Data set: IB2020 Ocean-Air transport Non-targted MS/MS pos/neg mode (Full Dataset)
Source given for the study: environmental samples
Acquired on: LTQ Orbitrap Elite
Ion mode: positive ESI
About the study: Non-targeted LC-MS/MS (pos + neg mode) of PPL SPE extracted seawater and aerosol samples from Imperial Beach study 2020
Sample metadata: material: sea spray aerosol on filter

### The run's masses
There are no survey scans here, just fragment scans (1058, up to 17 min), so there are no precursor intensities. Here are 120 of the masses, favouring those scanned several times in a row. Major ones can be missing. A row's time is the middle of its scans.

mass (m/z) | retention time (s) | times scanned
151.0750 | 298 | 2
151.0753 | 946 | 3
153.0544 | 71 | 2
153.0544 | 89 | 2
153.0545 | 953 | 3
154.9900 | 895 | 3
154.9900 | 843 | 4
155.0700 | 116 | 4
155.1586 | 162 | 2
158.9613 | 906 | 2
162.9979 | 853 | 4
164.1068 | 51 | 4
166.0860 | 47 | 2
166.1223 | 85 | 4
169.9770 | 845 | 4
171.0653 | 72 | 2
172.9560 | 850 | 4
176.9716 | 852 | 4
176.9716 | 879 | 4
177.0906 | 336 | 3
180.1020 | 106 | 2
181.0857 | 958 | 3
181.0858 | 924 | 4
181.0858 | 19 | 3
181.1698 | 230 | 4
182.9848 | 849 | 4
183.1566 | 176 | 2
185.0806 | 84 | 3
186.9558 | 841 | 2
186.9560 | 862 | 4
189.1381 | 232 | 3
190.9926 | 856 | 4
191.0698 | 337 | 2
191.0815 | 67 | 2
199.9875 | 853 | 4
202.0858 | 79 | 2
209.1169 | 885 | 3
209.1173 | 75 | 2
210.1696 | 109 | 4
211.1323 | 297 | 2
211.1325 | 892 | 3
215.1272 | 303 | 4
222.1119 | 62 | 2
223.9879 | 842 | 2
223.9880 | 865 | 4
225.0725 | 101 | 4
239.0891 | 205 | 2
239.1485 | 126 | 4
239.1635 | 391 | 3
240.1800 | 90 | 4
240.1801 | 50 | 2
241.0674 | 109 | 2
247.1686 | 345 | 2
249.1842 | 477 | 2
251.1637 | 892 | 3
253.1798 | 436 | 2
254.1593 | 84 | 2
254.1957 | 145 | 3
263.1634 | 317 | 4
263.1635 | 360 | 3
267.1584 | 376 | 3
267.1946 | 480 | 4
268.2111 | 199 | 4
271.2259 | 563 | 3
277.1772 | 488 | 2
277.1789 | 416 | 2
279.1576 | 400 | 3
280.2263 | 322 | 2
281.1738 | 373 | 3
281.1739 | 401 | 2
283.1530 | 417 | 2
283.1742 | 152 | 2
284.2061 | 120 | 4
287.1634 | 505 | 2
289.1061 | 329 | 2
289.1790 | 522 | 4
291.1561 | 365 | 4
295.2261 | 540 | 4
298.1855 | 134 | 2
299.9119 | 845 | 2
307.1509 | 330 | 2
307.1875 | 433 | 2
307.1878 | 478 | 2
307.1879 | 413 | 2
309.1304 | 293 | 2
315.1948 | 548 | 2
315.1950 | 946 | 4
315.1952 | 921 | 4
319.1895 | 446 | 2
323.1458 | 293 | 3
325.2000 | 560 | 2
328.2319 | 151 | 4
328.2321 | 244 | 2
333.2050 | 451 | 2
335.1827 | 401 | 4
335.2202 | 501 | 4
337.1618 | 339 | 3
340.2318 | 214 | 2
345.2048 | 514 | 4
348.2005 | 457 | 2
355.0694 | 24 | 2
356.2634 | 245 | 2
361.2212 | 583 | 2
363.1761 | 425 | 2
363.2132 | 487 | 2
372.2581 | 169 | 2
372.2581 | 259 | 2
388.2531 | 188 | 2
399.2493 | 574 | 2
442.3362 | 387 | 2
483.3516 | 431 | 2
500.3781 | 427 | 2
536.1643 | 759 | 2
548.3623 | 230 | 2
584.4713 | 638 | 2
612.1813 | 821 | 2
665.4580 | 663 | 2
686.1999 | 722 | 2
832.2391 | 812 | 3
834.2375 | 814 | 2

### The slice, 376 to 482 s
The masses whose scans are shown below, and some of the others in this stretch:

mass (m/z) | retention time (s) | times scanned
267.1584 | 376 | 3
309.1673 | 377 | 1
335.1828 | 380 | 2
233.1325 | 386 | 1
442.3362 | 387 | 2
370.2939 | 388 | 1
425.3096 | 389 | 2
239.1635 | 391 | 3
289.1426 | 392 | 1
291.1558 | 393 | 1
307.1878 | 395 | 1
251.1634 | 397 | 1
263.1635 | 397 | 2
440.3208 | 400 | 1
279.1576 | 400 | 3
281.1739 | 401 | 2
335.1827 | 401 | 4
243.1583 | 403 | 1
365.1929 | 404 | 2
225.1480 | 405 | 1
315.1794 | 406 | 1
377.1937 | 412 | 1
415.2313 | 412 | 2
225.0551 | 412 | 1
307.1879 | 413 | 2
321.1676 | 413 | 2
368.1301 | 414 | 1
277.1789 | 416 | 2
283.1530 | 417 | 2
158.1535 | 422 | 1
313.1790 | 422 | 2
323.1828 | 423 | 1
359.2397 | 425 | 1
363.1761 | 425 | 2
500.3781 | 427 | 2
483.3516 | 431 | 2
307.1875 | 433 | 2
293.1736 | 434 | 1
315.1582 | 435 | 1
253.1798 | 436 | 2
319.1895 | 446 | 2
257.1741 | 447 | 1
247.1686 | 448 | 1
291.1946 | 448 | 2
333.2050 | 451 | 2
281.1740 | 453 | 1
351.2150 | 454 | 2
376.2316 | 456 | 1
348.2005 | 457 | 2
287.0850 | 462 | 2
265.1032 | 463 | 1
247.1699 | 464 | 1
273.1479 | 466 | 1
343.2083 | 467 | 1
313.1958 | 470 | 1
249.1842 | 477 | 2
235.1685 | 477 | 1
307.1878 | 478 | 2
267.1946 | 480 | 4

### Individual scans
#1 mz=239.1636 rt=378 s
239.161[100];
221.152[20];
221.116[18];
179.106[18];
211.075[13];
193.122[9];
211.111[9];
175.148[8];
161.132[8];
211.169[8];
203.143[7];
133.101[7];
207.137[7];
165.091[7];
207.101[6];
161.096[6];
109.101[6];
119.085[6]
Likely formula C14H22O3 ([M+H]+, ion C14H23O3+). (p = 0.78).
Peak formulas, by exact mass:
- 109.101 C8H13+
- 119.085 C9H11+
- 133.101 C10H13+
- 161.096 C11H13O+
- 161.132 C12H17+ loss of C2H6O3
- 165.091 C10H13O2+ loss of C4H10O
- 175.148 C13H19+ loss of CH2O2 + H2O
- 179.106 C11H15O2+ loss of C3H8O
- 193.122 C12H17O2+ loss of C2H6O
- 203.143 C14H19O+ loss of 2 H2O
- 207.137 C13H19O2+ loss of CH4O
- 211.169 C13H23O2+ loss of CO
- 221.152 C14H21O2+ loss of H2O
- 239.161 C14H23O3+ precursor

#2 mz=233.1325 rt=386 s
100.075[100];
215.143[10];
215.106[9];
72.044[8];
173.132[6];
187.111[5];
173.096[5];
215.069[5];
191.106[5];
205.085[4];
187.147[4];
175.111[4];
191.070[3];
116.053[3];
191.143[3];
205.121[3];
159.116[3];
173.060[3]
Tentative composition C18H17+. Possibly formed in the source.

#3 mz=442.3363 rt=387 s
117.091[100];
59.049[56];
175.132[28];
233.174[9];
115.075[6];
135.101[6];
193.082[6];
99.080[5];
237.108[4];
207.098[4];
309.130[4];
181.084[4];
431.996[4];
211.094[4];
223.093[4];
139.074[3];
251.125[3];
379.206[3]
[M+NH4]+ of C21H44O8, probably PPG (7), CC(O)COC(C)COC(C)COC(C)COC(C)COC(C)COC(C)CO. (p = 0.81). Class: Organooxygen compounds.
Structure candidates for C21H44O8 [M+NH4]+, most likely first:
- PPG (7), CC(O)COC(C)COC(C)COC(C)COC(C)COC(C)COC(C)CO, p=0.81
- CC(O)COCC(C)OCC(C)OCC(C)OCC(C)OCC(C)OCC(C)O, p=0.03
- not listed, p=0.16
Peak formulas, by exact mass:
- 59.049 C3H7O+
- 99.080 C6H11O+
- 115.075 C6H11O2+
- 117.091 C6H13O2+
- 135.101 C6H15O3+
- 175.132 C9H19O3+
- 233.174 C12H25O4+

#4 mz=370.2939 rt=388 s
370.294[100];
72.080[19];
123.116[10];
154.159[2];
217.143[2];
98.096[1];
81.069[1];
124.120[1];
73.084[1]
[M+H]+ of C21H39NO4. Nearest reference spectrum Methyl 1,2,2,6,6-pentamethyl-4-piperidinyl sebacate, COC(=O)CCCCCCCCC(=O)OC1CC(C)(C)N(C)C(C)(C)C1; the fit is partial, so an isomer is as likely.
Peak formulas, by exact mass:
- 72.080 C4H10N+
- 81.069 C6H9+
- 98.096 C6H12N+
- 123.116 C9H15+
- 154.159 C10H20N+
- 370.294 C21H40NO4+ precursor

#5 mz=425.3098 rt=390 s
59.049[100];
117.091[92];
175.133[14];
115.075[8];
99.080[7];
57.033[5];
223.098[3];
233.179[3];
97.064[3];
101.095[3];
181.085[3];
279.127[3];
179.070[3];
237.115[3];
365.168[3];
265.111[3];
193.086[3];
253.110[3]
Appears at about the same time as scan 3, and the two masses fit one molecule, C21H44O8, as [M+NH4]+ there and [M+H]+ here. Tentative: PPG (7) (C21H44O8, [M+H]+), CC(O)COC(C)COC(C)COC(C)COC(C)COC(C)COC(C)CO, or a close isomer. Compound class: Organic oxygen compounds / Organooxygen compounds.
Peak formulas, by exact mass:
- 57.033 C3H5O+
- 59.049 C3H7O+
- 99.080 C6H11O+
- 115.075 C6H11O2+
- 117.091 C6H13O2+
- 175.133 C9H19O3+

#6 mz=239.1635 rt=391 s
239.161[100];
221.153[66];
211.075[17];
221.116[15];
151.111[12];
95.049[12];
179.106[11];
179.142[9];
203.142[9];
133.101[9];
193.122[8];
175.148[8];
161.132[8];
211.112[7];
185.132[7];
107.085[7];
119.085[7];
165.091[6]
Likely formula C14H22O3 ([M+H]+, ion C14H23O3+). (p = 0.78).
Peak formulas, by exact mass:
- 95.049 C6H7O+
- 107.085 C8H11+
- 119.085 C9H11+
- 133.101 C10H13+
- 151.111 C10H15O+ loss of C4H8O2
- 161.132 C12H17+ loss of C2H6O3
- 165.091 C10H13O2+ loss of C4H10O
- 175.148 C13H19+ loss of CH2O2 + H2O
- 179.106 C11H15O2+ loss of C3H8O
- 179.142 C12H19O+ loss of C2H4O2
- 185.132 C14H17+ loss of 3 H2O
- 193.122 C12H17O2+ loss of C2H6O
- 203.142 C14H19O+ loss of 2 H2O
- 221.153 C14H21O2+ loss of H2O
- 239.161 C14H23O3+ precursor

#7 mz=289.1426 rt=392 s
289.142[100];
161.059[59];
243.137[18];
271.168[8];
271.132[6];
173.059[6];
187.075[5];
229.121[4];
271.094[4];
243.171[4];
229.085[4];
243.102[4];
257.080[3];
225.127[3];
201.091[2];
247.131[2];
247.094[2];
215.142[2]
The ion is C17H21O4+. (p = 1.00).
Peak formulas, by exact mass:
- 161.059 C10H9O2+
- 173.059 C11H9O2+
- 187.075 C12H11O2+
- 201.091 C13H13O2+ loss of C4H8O2
- 225.127 C16H17O+ loss of CH2O2 + H2O
- 229.085 C14H13O3+ loss of C3H8O
- 229.121 C15H17O2+ loss of C2H4O2
- 243.137 C16H19O2+ loss of CH2O2
- 271.132 C17H19O3+ loss of H2O
- 289.142 C17H21O4+ precursor

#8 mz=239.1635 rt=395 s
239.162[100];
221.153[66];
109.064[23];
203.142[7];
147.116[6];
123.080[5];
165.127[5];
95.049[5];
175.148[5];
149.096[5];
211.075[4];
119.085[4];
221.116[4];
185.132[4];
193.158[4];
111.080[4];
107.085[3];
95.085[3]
Likely formula C14H22O3 ([M+H]+, ion C14H23O3+). (p = 0.90).
Peak formulas, by exact mass:
- 95.049 C6H7O+
- 95.085 C7H11+
- 107.085 C8H11+
- 109.064 C7H9O+
- 111.080 C7H11O+
- 119.085 C9H11+
- 123.080 C8H11O+
- 147.116 C11H15+ loss of C3H8O3
- 149.096 C10H13O+ loss of C4H10O2
- 165.127 C11H17O+ loss of C3H6O2
- 175.148 C13H19+ loss of CH2O2 + H2O
- 185.132 C14H17+ loss of 3 H2O
- 193.158 C13H21O+ loss of CH2O2
- 203.142 C14H19O+ loss of 2 H2O
- 221.153 C14H21O2+ loss of H2O
- 239.162 C14H23O3+ precursor

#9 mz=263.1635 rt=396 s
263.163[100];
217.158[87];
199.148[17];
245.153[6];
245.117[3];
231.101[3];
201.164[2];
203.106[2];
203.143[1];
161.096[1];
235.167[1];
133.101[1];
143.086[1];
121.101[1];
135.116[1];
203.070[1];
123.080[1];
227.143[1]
The ion is C16H23O3+. (p = 1.00).
Peak formulas, by exact mass:
- 199.148 C15H19+ loss of CH2O2 + H2O
- 217.158 C15H21O+ loss of CH2O2
- 245.153 C16H21O2+ loss of H2O
- 263.163 C16H23O3+ precursor

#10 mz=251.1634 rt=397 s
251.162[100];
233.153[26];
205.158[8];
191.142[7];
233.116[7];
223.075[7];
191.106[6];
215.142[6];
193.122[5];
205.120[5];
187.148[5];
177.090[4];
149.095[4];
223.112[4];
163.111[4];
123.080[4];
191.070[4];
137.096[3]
The ion is C15H23O3+. (p = 1.00).
Peak formulas, by exact mass:
- 123.080 C8H11O+
- 137.096 C9H13O+
- 149.095 C10H13O+
- 163.111 C11H15O+ loss of C4H8O2
- 177.090 C11H13O2+ loss of C4H10O
- 187.148 C14H19+ loss of CH2O2 + H2O
- 191.106 C12H15O2+ loss of C3H8O
- 191.142 C13H19O+ loss of C2H4O2
- 193.122 C12H17O2+ loss of C3H6O
- 205.158 C14H21O+ loss of CH2O2
- 215.142 C15H19O+ loss of 2 H2O
- 233.153 C15H21O2+ loss of H2O
- 251.162 C15H23O3+ precursor

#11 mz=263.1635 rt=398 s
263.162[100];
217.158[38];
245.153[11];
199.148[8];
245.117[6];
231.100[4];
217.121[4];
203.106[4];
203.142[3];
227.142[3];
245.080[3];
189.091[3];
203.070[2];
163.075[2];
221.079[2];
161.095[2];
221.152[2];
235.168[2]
The ion is C16H23O3+. (p = 0.99).
Peak formulas, by exact mass:
- 161.095 C11H13O+
- 163.075 C10H11O2+
- 189.091 C12H13O2+ loss of C4H10O
- 199.148 C15H19+ loss of CH2O2 + H2O
- 203.106 C13H15O2+ loss of C3H8O
- 203.142 C14H19O+ loss of C2H4O2
- 217.121 C14H17O2+ loss of C2H6O
- 217.158 C15H21O+ loss of CH2O2
- 221.152 C14H21O2+ loss of C2H2O
- 227.142 C16H19O+ loss of 2 H2O
- 235.168 C15H23O2+ loss of CO
- 245.153 C16H21O2+ loss of H2O
- 263.162 C16H23O3+ precursor

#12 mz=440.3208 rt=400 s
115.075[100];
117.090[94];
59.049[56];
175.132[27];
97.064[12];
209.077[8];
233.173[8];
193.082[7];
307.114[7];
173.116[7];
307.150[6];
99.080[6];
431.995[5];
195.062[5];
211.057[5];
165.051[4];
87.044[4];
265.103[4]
Likely formula C21H42O8 ([M+NH4]+, ion C21H46NO8+). (p = 0.96). Class: Organooxygen compounds.
Structure candidates for C21H42O8 [M+NH4]+, most likely first:
- CC(O)COC(C)COC(C)COC(C)COC(C)COC(C)COCC1CO1 (in silico), p=0.10
- CC(=O)COC(C)COC(C)COC(C)COC(C)COC(C)COC(C)CO (in silico), p=0.03
- not listed, p=0.87
Peak formulas, by exact mass:
- 59.049 C3H7O+
- 87.044 C4H7O2+
- 97.064 C6H9O+
- 99.080 C6H11O+
- 115.075 C6H11O2+
- 117.090 C6H13O2+
- 173.116 C9H17O3+
- 175.132 C9H19O3+
- 233.173 C12H25O4+

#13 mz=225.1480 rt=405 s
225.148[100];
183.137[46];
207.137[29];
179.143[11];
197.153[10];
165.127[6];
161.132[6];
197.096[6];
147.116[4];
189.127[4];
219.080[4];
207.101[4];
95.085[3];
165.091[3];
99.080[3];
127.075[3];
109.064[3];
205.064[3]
The ion is C13H21O3+. (p = 1.00).
Peak formulas, by exact mass:
- 95.085 C7H11+
- 99.080 C6H11O+
- 109.064 C7H9O+
- 127.075 C7H11O2+ loss of C6H10O
- 147.116 C11H15+ loss of C2H6O3
- 161.132 C12H17+ loss of CH2O2 + H2O
- 165.091 C10H13O2+ loss of C3H8O
- 165.127 C11H17O+ loss of C2H4O2
- 179.143 C12H19O+ loss of CH2O2
- 183.137 C11H19O2+ loss of C2H2O
- 189.127 C13H17O+ loss of 2 H2O
- 197.153 C12H21O2+ loss of CO
- 207.137 C13H19O2+ loss of H2O
- 225.148 C13H21O3+ precursor

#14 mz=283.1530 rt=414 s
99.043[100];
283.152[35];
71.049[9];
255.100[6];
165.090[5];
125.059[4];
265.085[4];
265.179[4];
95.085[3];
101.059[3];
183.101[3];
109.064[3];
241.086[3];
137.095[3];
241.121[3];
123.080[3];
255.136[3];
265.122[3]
The ion is C15H23O5+. (p = 1.00).
Structure candidates for C15H22O5 [M+H]+, most likely first:
- artemisinin, CC1CCC2C(C)C(=O)OC3OC4(C)CCC1C32OO4, p=0.08
- 2,5,8,11,14-Pentadecanepentone, CC(=O)CCC(=O)CCC(=O)CCC(=O)CCC(C)=O, p=0.05
- not listed, p=0.87
Peak formulas, by exact mass:
- 71.049 C4H7O+
- 99.043 C5H7O2+
- 165.090 C10H13O2+
- 283.152 C15H23O5+ precursor

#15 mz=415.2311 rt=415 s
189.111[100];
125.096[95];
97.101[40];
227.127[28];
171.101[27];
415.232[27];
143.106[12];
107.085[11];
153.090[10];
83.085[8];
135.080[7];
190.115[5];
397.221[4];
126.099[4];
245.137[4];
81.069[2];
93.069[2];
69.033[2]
The ion is C21H35O8+. (p = 0.96).
Peak formulas, by exact mass:
- 83.085 C6H11+
- 97.101 C7H13+
- 107.085 C8H11+
- 125.096 C8H13O+
- 135.080 C9H11O+
- 143.106 C8H15O2+
- 153.090 C9H13O2+
- 171.101 C9H15O3+
- 189.111 C9H17O4+
- 227.127 C12H19O4+
- 397.221 C21H33O7+ loss of H2O
- 415.232 C21H35O8+ precursor

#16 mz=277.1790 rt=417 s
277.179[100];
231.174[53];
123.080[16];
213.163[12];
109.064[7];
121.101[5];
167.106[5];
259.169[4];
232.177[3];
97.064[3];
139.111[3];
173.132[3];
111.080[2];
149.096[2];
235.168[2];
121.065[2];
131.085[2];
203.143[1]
Likely formula C17H24O3 ([M+H]+, ion C17H25O3+). (p = 0.96).
Structure candidates for C17H24O3 [M+H]+, most likely first:
- 13-Keto-8(14)-Podocarpen-18-oic acid, CC1(C(=O)O)CCCC2(C)C3CCC(=O)C=C3CCC12, p=0.43
- not listed, p=0.57
Peak formulas, by exact mass:
- 97.064 C6H9O+
- 109.064 C7H9O+
- 111.080 C7H11O+
- 121.101 C9H13+
- 123.080 C8H11O+
- 139.111 C9H15O+
- 149.096 C10H13O+
- 167.106 C10H15O2+
- 173.132 C13H17+
- 213.163 C16H21+ loss of CH2O2 + H2O
- 231.174 C16H23O+ loss of CH2O2
- 259.169 C17H23O2+ loss of H2O
- 277.179 C17H25O3+ precursor

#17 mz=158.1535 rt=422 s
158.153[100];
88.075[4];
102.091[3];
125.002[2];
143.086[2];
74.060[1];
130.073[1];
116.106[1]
Likely formula C9H19NO ([M+H]+, ion C9H20NO+). (p = 0.94).
Peak formulas, by exact mass:
- 74.060 C3H8NO+ loss of C6H12
- 88.075 C4H10NO+ loss of C5H10
- 102.091 C5H12NO+ loss of C4H8
- 116.106 C6H14NO+ loss of C3H6
- 158.153 C9H20NO+ precursor

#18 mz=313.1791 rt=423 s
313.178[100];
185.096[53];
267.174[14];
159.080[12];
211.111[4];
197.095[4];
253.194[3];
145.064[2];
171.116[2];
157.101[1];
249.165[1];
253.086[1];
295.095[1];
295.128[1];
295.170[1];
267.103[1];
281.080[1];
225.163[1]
The ion is C20H25O3+. (p = 1.00). Class: Prenol lipids.
Peak formulas, by exact mass:
- 159.080 C11H11O+
- 185.096 C13H13O+
- 197.095 C14H13O+
- 211.111 C15H15O+
- 267.174 C19H23O+ loss of CH2O2
- 313.178 C20H25O3+ precursor

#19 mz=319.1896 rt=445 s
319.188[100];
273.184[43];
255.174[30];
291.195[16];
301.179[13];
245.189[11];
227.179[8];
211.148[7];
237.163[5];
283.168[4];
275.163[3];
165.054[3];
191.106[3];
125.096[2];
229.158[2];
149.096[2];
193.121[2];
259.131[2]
The ion is C19H27O4+. (p = 1.00).
Peak formulas, by exact mass:
- 125.096 C8H13O+
- 149.096 C10H13O+
- 165.054 C9H9O3+
- 191.106 C12H15O2+
- 193.121 C12H17O2+
- 211.148 C16H19+
- 227.179 C17H23+ loss of C2H4O4
- 229.158 C16H21O+ loss of C3H6O3
- 237.163 C18H21+
- 245.189 C17H25O+ loss of C2H2O3
- 255.174 C18H23O+ loss of CH2O2 + H2O
- 259.131 C16H19O3+ loss of C3H8O
- 273.184 C18H25O2+ loss of CH2O2
- 275.163 C17H23O3+ loss of C2H4O
- 283.168 C19H23O2+ loss of 2 H2O
- 291.195 C18H27O3+ loss of CO
- 301.179 C19H25O3+ loss of H2O
- 319.188 C19H27O4+ precursor

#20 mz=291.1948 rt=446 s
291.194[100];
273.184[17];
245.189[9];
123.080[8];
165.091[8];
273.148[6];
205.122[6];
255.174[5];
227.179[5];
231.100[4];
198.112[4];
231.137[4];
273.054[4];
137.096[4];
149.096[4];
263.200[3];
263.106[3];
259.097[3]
The ion is C18H27O3+. (p = 1.00).
Peak formulas, by exact mass:
- 123.080 C8H11O+
- 137.096 C9H13O+
- 149.096 C10H13O+
- 165.091 C10H13O2+
- 205.122 C13H17O2+ loss of C5H10O
- 227.179 C17H23+ loss of CH2O2 + H2O
- 231.137 C15H19O2+ loss of C3H8O
- 245.189 C17H25O+ loss of CH2O2
- 255.174 C18H23O+ loss of 2 H2O
- 263.200 C17H27O2+ loss of CO
- 273.184 C18H25O2+ loss of H2O
- 291.194 C18H27O3+ precursor

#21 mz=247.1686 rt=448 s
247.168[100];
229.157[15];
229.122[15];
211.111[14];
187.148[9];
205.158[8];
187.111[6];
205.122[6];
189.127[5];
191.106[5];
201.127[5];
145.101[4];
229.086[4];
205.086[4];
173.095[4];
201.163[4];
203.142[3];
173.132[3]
The ion is C16H23O2+. (p = 1.00).
Peak formulas, by exact mass:
- 145.101 C11H13+
- 173.095 C12H13O+ loss of C4H10O
- 173.132 C13H17+ loss of C3H6O2
- 187.111 C13H15O+ loss of C3H8O
- 187.148 C14H19+ loss of C2H4O2
- 189.127 C13H17O+ loss of C3H6O
- 191.106 C12H15O2+ loss of C4H8
- 201.127 C14H17O+ loss of C2H6O
- 201.163 C15H21+ loss of CH2O2
- 203.142 C14H19O+ loss of C2H4O
- 205.122 C13H17O2+ loss of C3H6
- 205.158 C14H21O+ loss of C2H2O
- 229.157 C16H21O+ loss of H2O
- 247.168 C16H23O2+ precursor

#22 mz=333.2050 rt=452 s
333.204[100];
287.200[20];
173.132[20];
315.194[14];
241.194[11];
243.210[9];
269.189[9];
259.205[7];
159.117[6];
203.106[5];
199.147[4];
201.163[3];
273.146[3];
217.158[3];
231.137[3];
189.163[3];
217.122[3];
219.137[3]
The ion is C20H29O4+. (p = 1.00).
Peak formulas, by exact mass:
- 159.117 C12H15+
- 173.132 C13H17+
- 189.163 C14H21+
- 199.147 C15H19+
- 201.163 C15H21+
- 203.106 C13H15O2+
- 217.122 C14H17O2+
- 217.158 C15H21O+
- 219.137 C14H19O2+
- 231.137 C15H19O2+
- 241.194 C18H25+ loss of C2H4O4
- 243.210 C18H27+ loss of C2H2O4
- 259.205 C18H27O+ loss of C2H2O3
- 269.189 C19H25O+ loss of CH2O2 + H2O
- 287.200 C19H27O2+ loss of CH2O2
- 315.194 C20H27O3+ loss of H2O
- 333.204 C20H29O4+ precursor

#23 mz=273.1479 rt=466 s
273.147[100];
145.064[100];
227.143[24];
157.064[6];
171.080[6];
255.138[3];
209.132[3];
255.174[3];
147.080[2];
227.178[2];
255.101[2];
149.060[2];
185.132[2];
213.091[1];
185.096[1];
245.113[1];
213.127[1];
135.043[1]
The ion is C17H21O3+. (p = 1.00). Class: Prenol lipids.
Peak formulas, by exact mass:
- 145.064 C10H9O+
- 157.064 C11H9O+
- 171.080 C12H11O+
- 227.143 C16H19O+ loss of CH2O2
- 273.147 C17H21O3+ precursor

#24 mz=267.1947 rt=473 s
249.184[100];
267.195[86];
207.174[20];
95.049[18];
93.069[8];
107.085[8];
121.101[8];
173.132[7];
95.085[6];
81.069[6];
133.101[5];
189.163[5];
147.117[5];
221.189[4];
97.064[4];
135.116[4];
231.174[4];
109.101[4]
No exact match. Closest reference: FA 18:2;O3 ([M+H-2H2O]+ 293.2111), shifted by -26.0157 (-C2H2). That gives C16H27O3+. The link is tentative.
Peak formulas, by exact mass:
- 81.069 C6H9+
- 93.069 C7H9+
- 95.049 C6H7O+
- 95.085 C7H11+
- 97.064 C6H9O+
- 107.085 C8H11+
- 109.101 C8H13+
- 121.101 C9H13+
- 133.101 C10H13+
- 135.116 C10H15+
- 147.117 C11H15+
- 173.132 C13H17+
- 221.189 C15H25O+ loss of CH2O2
- 231.174 C16H23O+ loss of 2 H2O
- 249.184 C16H25O2+ loss of H2O
- 267.195 C16H27O3+ precursor

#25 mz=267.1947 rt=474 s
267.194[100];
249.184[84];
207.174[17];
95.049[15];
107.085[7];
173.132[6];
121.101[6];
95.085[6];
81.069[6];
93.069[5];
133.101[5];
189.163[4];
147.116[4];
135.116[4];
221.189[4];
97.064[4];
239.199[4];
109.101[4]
Level 3: related to FA 18:2;O, with -C2H6 (-30.0470 Da). That gives C16H26O3 ([M+H]+). The link is tentative.
Peak formulas, by exact mass:
- 81.069 C6H9+
- 93.069 C7H9+
- 95.085 C7H11+
- 97.064 C6H9O+
- 107.085 C8H11+
- 109.101 C8H13+
- 121.101 C9H13+
- 133.101 C10H13+
- 135.116 C10H15+
- 147.116 C11H15+
- 173.132 C13H17+
- 221.189 C15H25O+ loss of CH2O2
- 249.184 C16H25O2+ loss of H2O
- 267.194 C16H27O3+ precursor

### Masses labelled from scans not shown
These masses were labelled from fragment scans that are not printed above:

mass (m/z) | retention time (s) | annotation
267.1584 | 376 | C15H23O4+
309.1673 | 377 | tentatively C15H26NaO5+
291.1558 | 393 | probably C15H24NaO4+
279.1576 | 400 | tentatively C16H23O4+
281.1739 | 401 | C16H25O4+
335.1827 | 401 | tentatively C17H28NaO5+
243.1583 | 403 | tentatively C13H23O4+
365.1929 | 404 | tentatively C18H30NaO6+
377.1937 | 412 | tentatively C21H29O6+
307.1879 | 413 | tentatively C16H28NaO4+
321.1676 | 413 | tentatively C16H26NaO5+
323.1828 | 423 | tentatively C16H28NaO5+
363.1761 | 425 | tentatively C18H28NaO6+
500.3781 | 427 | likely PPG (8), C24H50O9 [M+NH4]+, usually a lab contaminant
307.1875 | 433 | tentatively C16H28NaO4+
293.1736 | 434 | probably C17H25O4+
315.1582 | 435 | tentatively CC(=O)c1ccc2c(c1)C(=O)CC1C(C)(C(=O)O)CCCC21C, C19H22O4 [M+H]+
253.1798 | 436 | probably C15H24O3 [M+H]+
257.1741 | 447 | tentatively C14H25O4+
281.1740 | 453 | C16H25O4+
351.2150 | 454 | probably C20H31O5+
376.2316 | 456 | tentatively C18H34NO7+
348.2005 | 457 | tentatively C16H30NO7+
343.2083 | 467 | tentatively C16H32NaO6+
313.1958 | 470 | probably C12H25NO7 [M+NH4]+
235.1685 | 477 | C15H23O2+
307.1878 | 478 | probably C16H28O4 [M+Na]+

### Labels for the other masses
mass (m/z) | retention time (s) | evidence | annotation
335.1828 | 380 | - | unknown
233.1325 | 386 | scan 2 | tentatively C18H17+
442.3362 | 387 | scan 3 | likely PPG (7), C21H44O8 [M+NH4]+, usually a lab contaminant
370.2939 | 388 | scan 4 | tentatively Methyl 1,2,2,6,6-pentamethyl-4-piperidinyl sebacate or an isomer, C21H39NO4 [M+H]+, usually a lab contaminant
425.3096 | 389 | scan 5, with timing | probably [M+H]+ of the molecule that gives 442.3362 (likely PPG (7)), usually a lab contaminant
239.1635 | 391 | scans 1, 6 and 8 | probably C14H22O3 [M+H]+
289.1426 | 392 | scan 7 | C17H21O4+
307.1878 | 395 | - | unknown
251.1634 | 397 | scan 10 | C15H23O3+
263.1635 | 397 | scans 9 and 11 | C16H23O3+
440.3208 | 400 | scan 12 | probably C21H42O8 [M+NH4]+
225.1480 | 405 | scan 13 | C13H21O3+
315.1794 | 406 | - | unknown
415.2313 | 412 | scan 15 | C21H35O8+
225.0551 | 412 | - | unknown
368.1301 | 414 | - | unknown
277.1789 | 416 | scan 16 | probably C17H24O3 [M+H]+
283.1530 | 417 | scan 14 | C15H23O5+
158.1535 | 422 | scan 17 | probably C9H19NO [M+H]+
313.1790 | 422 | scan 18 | C20H25O3+
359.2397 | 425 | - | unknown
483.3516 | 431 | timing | probably [M+H]+ of the molecule that gives 500.3781 (likely PPG (8)), usually a lab contaminant
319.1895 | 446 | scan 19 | C19H27O4+
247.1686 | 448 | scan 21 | C16H23O2+
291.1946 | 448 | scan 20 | C18H27O3+
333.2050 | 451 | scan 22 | C20H29O4+
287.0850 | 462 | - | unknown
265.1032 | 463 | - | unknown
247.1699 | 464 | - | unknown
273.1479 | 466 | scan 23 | C17H21O3+
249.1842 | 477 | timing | probably [M+H-H2O]+ of the molecule that gives 267.1946 (C16H26O3)
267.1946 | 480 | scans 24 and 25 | probably C16H26O3 [M+H]+

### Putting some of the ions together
- At 387 s, 2 masses probably come from one molecule, likely PPG (7) (C21H44O8), usually a lab contaminant: 442.3362 [M+NH4]+ and 425.3096 [M+H]+.
- At 427 s, 2 masses probably come from one molecule, likely PPG (8) (C24H50O9), usually a lab contaminant: 500.3781 [M+NH4]+ and 483.3516 [M+H]+.
- At 480 s, 2 masses probably come from one molecule, C16H26O3: 267.1946 [M+H]+ and 249.1842 [M+H-H2O]+.